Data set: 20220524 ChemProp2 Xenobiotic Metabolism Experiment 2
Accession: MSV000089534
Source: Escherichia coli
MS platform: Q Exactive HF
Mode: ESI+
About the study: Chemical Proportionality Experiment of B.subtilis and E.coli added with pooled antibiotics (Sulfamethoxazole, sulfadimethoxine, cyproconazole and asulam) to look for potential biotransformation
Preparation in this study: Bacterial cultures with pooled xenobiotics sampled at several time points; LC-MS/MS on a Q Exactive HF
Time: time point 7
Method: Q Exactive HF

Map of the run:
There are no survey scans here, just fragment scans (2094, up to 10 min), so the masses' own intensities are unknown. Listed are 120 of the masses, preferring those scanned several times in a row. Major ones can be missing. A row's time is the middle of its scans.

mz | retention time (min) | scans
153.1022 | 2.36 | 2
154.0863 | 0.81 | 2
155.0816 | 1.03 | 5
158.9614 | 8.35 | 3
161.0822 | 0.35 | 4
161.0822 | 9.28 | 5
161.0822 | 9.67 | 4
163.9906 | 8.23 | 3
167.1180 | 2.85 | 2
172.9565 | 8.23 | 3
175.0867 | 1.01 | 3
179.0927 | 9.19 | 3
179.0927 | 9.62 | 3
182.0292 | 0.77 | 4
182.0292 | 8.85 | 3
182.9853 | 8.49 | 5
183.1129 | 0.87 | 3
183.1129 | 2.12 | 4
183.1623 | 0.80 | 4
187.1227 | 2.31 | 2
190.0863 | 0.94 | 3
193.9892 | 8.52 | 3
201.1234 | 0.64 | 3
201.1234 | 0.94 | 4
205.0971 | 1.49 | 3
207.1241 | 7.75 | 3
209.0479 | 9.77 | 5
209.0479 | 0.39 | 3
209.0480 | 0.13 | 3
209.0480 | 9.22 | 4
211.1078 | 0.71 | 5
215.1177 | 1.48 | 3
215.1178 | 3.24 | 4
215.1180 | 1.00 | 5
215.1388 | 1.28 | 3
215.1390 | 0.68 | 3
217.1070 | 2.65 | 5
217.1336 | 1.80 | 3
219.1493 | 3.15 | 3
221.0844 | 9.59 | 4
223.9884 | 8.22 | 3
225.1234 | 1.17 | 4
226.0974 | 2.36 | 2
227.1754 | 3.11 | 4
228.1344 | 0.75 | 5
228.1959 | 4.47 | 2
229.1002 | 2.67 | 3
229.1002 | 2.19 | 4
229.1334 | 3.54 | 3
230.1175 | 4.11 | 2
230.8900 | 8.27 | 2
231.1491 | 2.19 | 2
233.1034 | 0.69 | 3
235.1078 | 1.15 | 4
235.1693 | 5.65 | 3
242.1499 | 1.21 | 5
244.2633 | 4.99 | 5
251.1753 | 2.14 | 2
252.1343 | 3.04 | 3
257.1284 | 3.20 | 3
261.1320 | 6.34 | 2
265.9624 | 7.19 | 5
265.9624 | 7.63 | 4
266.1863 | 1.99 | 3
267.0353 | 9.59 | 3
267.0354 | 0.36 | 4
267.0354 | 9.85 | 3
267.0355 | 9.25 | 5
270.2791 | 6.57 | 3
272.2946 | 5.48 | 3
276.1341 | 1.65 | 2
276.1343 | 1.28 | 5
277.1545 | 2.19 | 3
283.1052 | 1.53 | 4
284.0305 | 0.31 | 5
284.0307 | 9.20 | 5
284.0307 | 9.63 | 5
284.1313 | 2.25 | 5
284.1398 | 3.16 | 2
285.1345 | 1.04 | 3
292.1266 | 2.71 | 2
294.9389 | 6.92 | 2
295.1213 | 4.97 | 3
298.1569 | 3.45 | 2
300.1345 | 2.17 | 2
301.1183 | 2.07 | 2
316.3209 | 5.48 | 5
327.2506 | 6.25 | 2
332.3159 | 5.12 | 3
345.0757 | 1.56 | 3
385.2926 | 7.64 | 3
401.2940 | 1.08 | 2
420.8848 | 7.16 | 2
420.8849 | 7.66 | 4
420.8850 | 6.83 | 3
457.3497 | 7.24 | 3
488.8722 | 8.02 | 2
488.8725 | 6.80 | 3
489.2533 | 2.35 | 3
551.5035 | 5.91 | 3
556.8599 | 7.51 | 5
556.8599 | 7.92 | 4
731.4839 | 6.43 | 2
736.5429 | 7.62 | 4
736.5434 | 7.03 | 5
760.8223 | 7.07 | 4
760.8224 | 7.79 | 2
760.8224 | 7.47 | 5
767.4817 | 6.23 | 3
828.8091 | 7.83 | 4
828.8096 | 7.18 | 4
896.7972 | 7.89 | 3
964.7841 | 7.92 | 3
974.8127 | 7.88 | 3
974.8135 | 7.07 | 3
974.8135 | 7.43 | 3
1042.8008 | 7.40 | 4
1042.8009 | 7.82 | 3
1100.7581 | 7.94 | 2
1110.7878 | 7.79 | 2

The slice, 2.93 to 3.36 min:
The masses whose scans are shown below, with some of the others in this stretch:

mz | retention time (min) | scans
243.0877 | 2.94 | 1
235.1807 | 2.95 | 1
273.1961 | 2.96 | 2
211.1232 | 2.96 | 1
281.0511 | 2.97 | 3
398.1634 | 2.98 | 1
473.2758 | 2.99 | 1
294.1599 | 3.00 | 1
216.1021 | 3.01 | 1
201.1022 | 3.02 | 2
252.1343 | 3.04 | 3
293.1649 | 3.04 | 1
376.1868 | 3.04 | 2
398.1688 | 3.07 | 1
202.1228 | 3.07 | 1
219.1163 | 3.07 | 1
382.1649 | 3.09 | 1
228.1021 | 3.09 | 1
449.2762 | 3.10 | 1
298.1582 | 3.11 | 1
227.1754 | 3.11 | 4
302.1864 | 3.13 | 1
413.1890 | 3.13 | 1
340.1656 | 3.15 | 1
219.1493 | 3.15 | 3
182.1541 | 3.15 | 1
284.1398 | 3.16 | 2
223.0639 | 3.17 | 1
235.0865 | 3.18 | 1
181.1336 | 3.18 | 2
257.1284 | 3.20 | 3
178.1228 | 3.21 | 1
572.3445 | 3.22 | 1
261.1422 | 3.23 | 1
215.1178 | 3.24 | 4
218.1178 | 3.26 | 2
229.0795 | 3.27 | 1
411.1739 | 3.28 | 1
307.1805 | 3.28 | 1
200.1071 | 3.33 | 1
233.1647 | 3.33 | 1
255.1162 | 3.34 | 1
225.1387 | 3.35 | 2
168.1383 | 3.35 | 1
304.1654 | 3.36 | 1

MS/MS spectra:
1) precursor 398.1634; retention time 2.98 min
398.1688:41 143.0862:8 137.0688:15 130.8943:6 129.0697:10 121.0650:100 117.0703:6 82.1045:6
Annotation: Ranked ion formulas (unconfirmed): C19H28NO6S+ 0.76. Top candidate: [M+H]+ of C19H27NO6S. Assuming C19H28NO6S+: fragments: 143.0862 C11H11+, 129.0697 C10H9+, 121.0650 C8H9O+, 117.0703 C9H9+. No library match.

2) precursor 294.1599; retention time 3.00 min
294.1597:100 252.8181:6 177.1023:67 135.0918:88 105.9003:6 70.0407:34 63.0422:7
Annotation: Ion C18H20N3O+, likely [M+H]+ of C18H19N3O; structure open.
Peak formulas, by exact mass: 135.0918 C8H11N2+ (loss of C10H9NO) | 177.1023 C10H13N2O+ (loss of C8H7N) | 294.1597 C18H20N3O+ (precursor)

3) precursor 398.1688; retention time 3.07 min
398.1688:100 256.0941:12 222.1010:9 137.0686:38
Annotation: Tentative composition C19H25N3NaO5+.
Peak formulas, by exact mass: 137.0686 C5H10N2NaO+ | 222.1010 C12H13N3Na+ (loss of C7H12O5) | 398.1688 C19H25N3NaO5+ (precursor)

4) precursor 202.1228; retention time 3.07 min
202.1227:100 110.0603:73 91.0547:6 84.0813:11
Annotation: The ion is C13H16NO+.
Peak formulas, by exact mass: 84.0813 C5H10N+ (loss of C8H6O) | 91.0547 C7H7+ (loss of C6H9NO) | 110.0603 C6H8NO+ (loss of C7H8) | 202.1227 C13H16NO+ (precursor)

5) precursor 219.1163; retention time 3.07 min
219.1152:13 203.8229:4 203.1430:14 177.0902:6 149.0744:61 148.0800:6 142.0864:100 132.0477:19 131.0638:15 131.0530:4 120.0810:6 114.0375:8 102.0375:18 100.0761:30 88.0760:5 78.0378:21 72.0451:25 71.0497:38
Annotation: Ion C9H19N2O2S+, likely [M+H]+ of C9H18N2O2S; structure open. Likely class: Carboxylic acids and derivatives.
Peak formulas, by exact mass: 71.0497 C4H7O+ (loss of C5H12N2OS) | 72.0451 C3H6NO+ (loss of C6H13NOS) | 78.0378 C2H8NS+ (loss of C7H11NO2) | 88.0760 C4H10NO+ (loss of C5H9NOS) | 100.0761 C5H10NO+ (loss of C4H9NOS) | 102.0375 C4H8NS+ (loss of C5H11NO2) | 114.0375 C5H8NS+ (loss of C4H11NO2) | 120.0810 C8H10N+ | 131.0530 C6H11OS+ (loss of C3H8N2O) | 131.0638 C5H11N2S+ (loss of C4H8O2) | 132.0477 C5H10NOS+ (loss of C4H9NO) | 142.0864 C7H12NO2+ (loss of C2H7NS) | 148.0800 C6H14NOS+ (loss of C3H5NO) | 149.0744 C5H13N2OS+ (loss of C4H6O) | 219.1152 C9H19N2O2S+ (precursor)
Ranked candidates for C9H18N2O2S [M+H]+: 16% CC(C)C(=O)NCCC(=O)NCCS (in silico) | 8% N-[3-oxo-3-(2-sulfanylethylamino)propyl]butanamide, CCCC(=O)NCCC(=O)NCCS | 76% something else

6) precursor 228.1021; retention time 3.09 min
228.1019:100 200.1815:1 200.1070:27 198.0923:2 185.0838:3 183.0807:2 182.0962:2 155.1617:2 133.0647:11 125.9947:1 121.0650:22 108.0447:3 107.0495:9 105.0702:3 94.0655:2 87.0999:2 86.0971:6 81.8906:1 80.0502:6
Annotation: The ion is C14H14NO2+.
Peak formulas, by exact mass: 80.0502 C5H6N+ (loss of C9H8O2) | 94.0655 C6H8N+ (loss of C8H6O2) | 105.0702 C8H9+ (loss of C6H5NO2) | 107.0495 C7H7O+ (loss of C7H7NO) | 108.0447 C6H6NO+ (loss of C8H8O) | 121.0650 C8H9O+ (loss of C6H5NO) | 133.0647 C9H9O+ (loss of C5H5NO) | 182.0962 C13H12N+ (loss of CH2O2) | 183.0807 C13H11O+ (loss of CH3NO) | 198.0923 C13H12NO+ (loss of CH2O) | 200.1070 C13H14NO+ (loss of CO) | 228.1019 C14H14NO2+ (precursor)

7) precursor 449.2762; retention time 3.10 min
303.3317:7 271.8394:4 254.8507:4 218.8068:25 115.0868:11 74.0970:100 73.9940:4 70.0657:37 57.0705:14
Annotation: Fragments with one fitting formula: 115.0868 C5H11N2O+, 74.0970 C4H12N+, 70.0657 C4H8N+. Often a marker: 70.0657 (proline immonium); isomers are possible. No formula scored well. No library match.

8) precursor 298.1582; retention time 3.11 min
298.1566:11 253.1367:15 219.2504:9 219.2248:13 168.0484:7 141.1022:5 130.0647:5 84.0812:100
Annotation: Mass differences fit CH3NO to 253.1367. Ranked ion formulas (unconfirmed): C14H24N3O2S+ 0.67. Top candidate: [M+H]+ of C14H23N3O2S. Assuming C14H24N3O2S+: peaks explained: 253.1367 C13H21N2OS+, 168.0484 C8H10NOS+, 141.1022 C7H13N2O+, 130.0647 C9H8N+, 84.0812 C5H10N+. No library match.

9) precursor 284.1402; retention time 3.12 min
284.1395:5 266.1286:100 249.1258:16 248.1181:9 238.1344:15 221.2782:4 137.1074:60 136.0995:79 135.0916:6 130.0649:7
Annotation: Ion C16H18N3O2+, likely [M+H]+ of C16H17N3O2; structure open.
Peak formulas, by exact mass: 130.0649 C9H8N+ (loss of C7H10N2O2) | 135.0916 C8H11N2+ (loss of C8H7NO2) | 136.0995 C8H12N2+• | 137.1074 C8H13N2+ (loss of C8H5NO2) | 238.1344 C15H16N3+ (loss of CH2O2) | 248.1181 C16H14N3+ (loss of 2 H2O) | 249.1258 C16H15N3+• | 266.1286 C16H16N3O+ (loss of H2O) | 284.1395 C16H18N3O2+ (precursor)
Ranked candidates for C16H17N3O2 [M+H]+: 19% Cc1nc(C)c(CC2(O)C(=O)Nc3ccccc32)nc1C (in silico) | 81% something else

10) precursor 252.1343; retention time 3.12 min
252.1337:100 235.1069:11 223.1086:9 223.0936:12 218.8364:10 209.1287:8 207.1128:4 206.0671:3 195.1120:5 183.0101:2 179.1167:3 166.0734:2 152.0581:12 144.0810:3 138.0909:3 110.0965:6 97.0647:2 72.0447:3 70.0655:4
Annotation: Ion C12H18N3O3+, likely [M+H]+ of C12H17N3O3; structure open. This scan alone may not settle the call.
Peak formulas, by exact mass: 70.0655 C4H8N+ (loss of C8H10N2O3) | 72.0447 C3H6NO+ (loss of C9H12N2O2) | 97.0647 C6H9O+ (loss of C6H9N3O2) | 110.0965 C7H12N+ (loss of C5H6N2O3) | 138.0909 C8H12NO+ (loss of C4H6N2O2) | 144.0810 C10H10N+ (loss of C2H8N2O3) | 152.0581 C7H8N2O2+• | 166.0734 C8H10N2O2+• | 207.1128 C11H15N2O2+ (loss of CH3NO) | 209.1287 C11H17N2O2+ (loss of HNCO) | 223.1086 C11H15N2O3+ (loss of CH3N) | 252.1337 C12H18N3O3+ (precursor)

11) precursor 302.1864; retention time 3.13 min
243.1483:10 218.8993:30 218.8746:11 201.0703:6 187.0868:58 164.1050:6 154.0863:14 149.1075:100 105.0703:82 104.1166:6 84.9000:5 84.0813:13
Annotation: Ion C17H24N3O2+, likely [M+H]+ of C17H23N3O2; structure open.
Peak formulas, by exact mass: 84.0813 C5H10N+ | 105.0703 C8H9+ (loss of C9H15N3O2) | 149.1075 C9H13N2+ (loss of C8H11NO2) | 154.0863 C8H12NO2+ (loss of C9H12N2) | 187.0868 C11H11N2O+ (loss of C6H13NO)

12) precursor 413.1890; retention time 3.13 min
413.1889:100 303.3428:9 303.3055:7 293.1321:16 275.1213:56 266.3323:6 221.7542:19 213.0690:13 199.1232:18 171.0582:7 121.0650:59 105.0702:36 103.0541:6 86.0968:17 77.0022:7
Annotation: Tentative composition C23H29N2O3S+.
Peak formulas, by exact mass: 86.0968 C5H12N+ | 103.0541 C8H7+ | 105.0702 C8H9+ | 121.0650 C8H9O+ | 171.0582 C7H11N2OS+ | 199.1232 C13H15N2+ | 213.0690 C9H13N2O2S+ | 275.1213 C15H19N2OS+ (loss of C8H10O2) | 293.1321 C15H21N2O2S+ (loss of C8H8O) | 413.1889 C23H29N2O3S+ (precursor)

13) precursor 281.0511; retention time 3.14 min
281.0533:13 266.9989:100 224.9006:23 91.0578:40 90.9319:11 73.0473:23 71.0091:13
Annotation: Likely siloxane background ion.

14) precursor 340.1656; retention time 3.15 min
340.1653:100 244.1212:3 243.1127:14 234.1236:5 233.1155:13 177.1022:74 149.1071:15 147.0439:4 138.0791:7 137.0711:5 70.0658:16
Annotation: The ion is C19H22N3O3+. Likely class: Carboxylic acids and derivatives.
Peak formulas, by exact mass: 70.0658 C4H8N+ | 137.0711 C7H9N2O+ | 147.0439 C9H7O2+ (loss of C10H15N3O) | 149.1071 C9H13N2+ (loss of C10H9NO3) | 177.1022 C10H13N2O+ (loss of C9H9NO2) | 233.1155 C12H15N3O2+• | 234.1236 C12H16N3O2+ (loss of C7H6O) | 243.1127 C14H15N2O2+ (loss of C5H7NO) | 340.1653 C19H22N3O3+ (precursor)

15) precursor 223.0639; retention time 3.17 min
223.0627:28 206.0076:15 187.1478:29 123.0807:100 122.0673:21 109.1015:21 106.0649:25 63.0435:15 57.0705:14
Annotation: Fragments with one fitting formula: 106.0649 C7H8N+. No formula scored well. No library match.

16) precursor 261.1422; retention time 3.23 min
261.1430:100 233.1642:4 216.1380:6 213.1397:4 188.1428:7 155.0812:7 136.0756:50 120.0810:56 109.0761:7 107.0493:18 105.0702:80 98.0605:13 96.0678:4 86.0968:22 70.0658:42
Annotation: Fragments with one fitting formula: 120.0810 C8H10N+, 109.0761 C6H9N2+, 105.0702 C8H9+, 86.0968 C5H12N+. Often a marker: 120.0810 (phenylalanine immonium), 86.0968 (leucine or isoleucine immonium); isomers are possible. No formula scored well. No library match.

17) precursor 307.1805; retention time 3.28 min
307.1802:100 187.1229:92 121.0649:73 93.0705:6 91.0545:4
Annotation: The ion is C20H23N2O+.
Peak formulas, by exact mass: 91.0545 C7H7+ | 93.0705 C7H9+ | 121.0649 C8H9O+ (loss of C12H14N2) | 187.1229 C12H15N2+ (loss of C8H8O) | 307.1802 C20H23N2O+ (precursor)

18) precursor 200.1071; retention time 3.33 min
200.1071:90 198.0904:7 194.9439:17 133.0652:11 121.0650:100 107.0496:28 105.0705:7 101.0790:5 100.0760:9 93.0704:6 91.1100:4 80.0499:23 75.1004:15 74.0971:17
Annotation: The ion is C13H14NO+.
Peak formulas, by exact mass: 80.0499 C5H6N+ (loss of C8H8O) | 93.0704 C7H9+ (loss of C6H5NO) | 100.0760 C5H10NO+ (loss of C8H4) | 105.0705 C8H9+ (loss of C5H5NO) | 107.0496 C7H7O+ (loss of C6H7N) | 121.0650 C8H9O+ (loss of C5H5N) | 133.0652 C9H9O+ (loss of C4H5N) | 200.1071 C13H14NO+ (precursor)
Ranked candidates for C13H13NO [M]+: 24% 4-(2-pyridin-1-ium-1-ylethyl)phenolate, [O-]c1ccc(CC[n+]2ccccc2)cc1 | 76% something else

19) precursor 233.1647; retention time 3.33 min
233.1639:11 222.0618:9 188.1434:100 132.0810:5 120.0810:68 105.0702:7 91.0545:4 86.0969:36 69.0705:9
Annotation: The ion is C14H21N2O+.
Peak formulas, by exact mass: 69.0705 C5H9+ (loss of C9H12N2O) | 86.0969 C5H12N+ (loss of C9H9NO) | 91.0545 C7H7+ (loss of C7H14N2O) | 105.0702 C8H9+ (loss of C6H12N2O) | 120.0810 C8H10N+ (loss of C6H11NO) | 132.0810 C9H10N+ (loss of C5H11NO) | 188.1434 C13H18N+ (loss of CH3NO) | 233.1639 C14H21N2O+ (precursor)

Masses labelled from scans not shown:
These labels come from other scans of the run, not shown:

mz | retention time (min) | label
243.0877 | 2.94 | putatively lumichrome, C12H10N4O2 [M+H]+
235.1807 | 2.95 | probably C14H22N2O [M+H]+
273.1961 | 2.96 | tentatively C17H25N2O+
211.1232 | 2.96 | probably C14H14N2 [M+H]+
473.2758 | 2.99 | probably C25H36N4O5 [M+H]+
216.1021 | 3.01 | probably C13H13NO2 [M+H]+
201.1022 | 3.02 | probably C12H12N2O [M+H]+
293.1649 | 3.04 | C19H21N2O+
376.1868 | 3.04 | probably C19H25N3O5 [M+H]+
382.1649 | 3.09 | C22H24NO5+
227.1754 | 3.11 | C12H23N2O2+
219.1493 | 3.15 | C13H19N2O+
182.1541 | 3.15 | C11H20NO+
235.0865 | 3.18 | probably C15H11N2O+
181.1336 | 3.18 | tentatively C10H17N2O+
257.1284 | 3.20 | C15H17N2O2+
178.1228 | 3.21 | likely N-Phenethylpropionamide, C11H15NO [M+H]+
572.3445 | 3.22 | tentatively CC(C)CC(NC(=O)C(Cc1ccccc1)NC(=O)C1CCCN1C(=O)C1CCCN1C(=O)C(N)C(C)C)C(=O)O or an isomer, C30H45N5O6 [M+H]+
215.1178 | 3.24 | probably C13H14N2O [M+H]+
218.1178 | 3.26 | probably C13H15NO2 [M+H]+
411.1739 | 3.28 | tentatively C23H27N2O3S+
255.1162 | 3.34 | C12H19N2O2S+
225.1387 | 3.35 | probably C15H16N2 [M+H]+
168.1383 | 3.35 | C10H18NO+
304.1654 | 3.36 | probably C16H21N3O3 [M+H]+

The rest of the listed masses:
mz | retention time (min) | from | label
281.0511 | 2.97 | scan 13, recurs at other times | probably a siloxane background ion (perhaps background, or a peak's tail)
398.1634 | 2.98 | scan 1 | no label
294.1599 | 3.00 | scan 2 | probably C18H19N3O [M+H]+
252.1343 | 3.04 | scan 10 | probably C12H17N3O3 [M+H]+
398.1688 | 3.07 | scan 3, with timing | probably [M+Na]+ of the molecule that gives 376.1868 (C19H25N3O5)
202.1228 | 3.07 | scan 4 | C13H16NO+
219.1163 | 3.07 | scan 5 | probably C9H18N2O2S [M+H]+
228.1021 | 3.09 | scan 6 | C14H14NO2+
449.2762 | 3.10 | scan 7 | no label
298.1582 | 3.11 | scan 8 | no label
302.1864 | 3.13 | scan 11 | probably C17H23N3O2 [M+H]+
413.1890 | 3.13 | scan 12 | tentatively C23H29N2O3S+
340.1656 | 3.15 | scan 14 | C19H22N3O3+
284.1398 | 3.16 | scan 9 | probably C16H17N3O2 [M+H]+
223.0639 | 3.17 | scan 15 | no label
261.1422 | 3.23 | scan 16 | no label
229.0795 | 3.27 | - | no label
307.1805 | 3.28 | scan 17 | C20H23N2O+
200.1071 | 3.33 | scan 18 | C13H14NO+
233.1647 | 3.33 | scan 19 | C14H21N2O+

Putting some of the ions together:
- At 3.04 min, 2 masses probably come from one molecule, C19H25N3O5: 376.1868 [M+H]+ and 398.1688 [M+Na]+.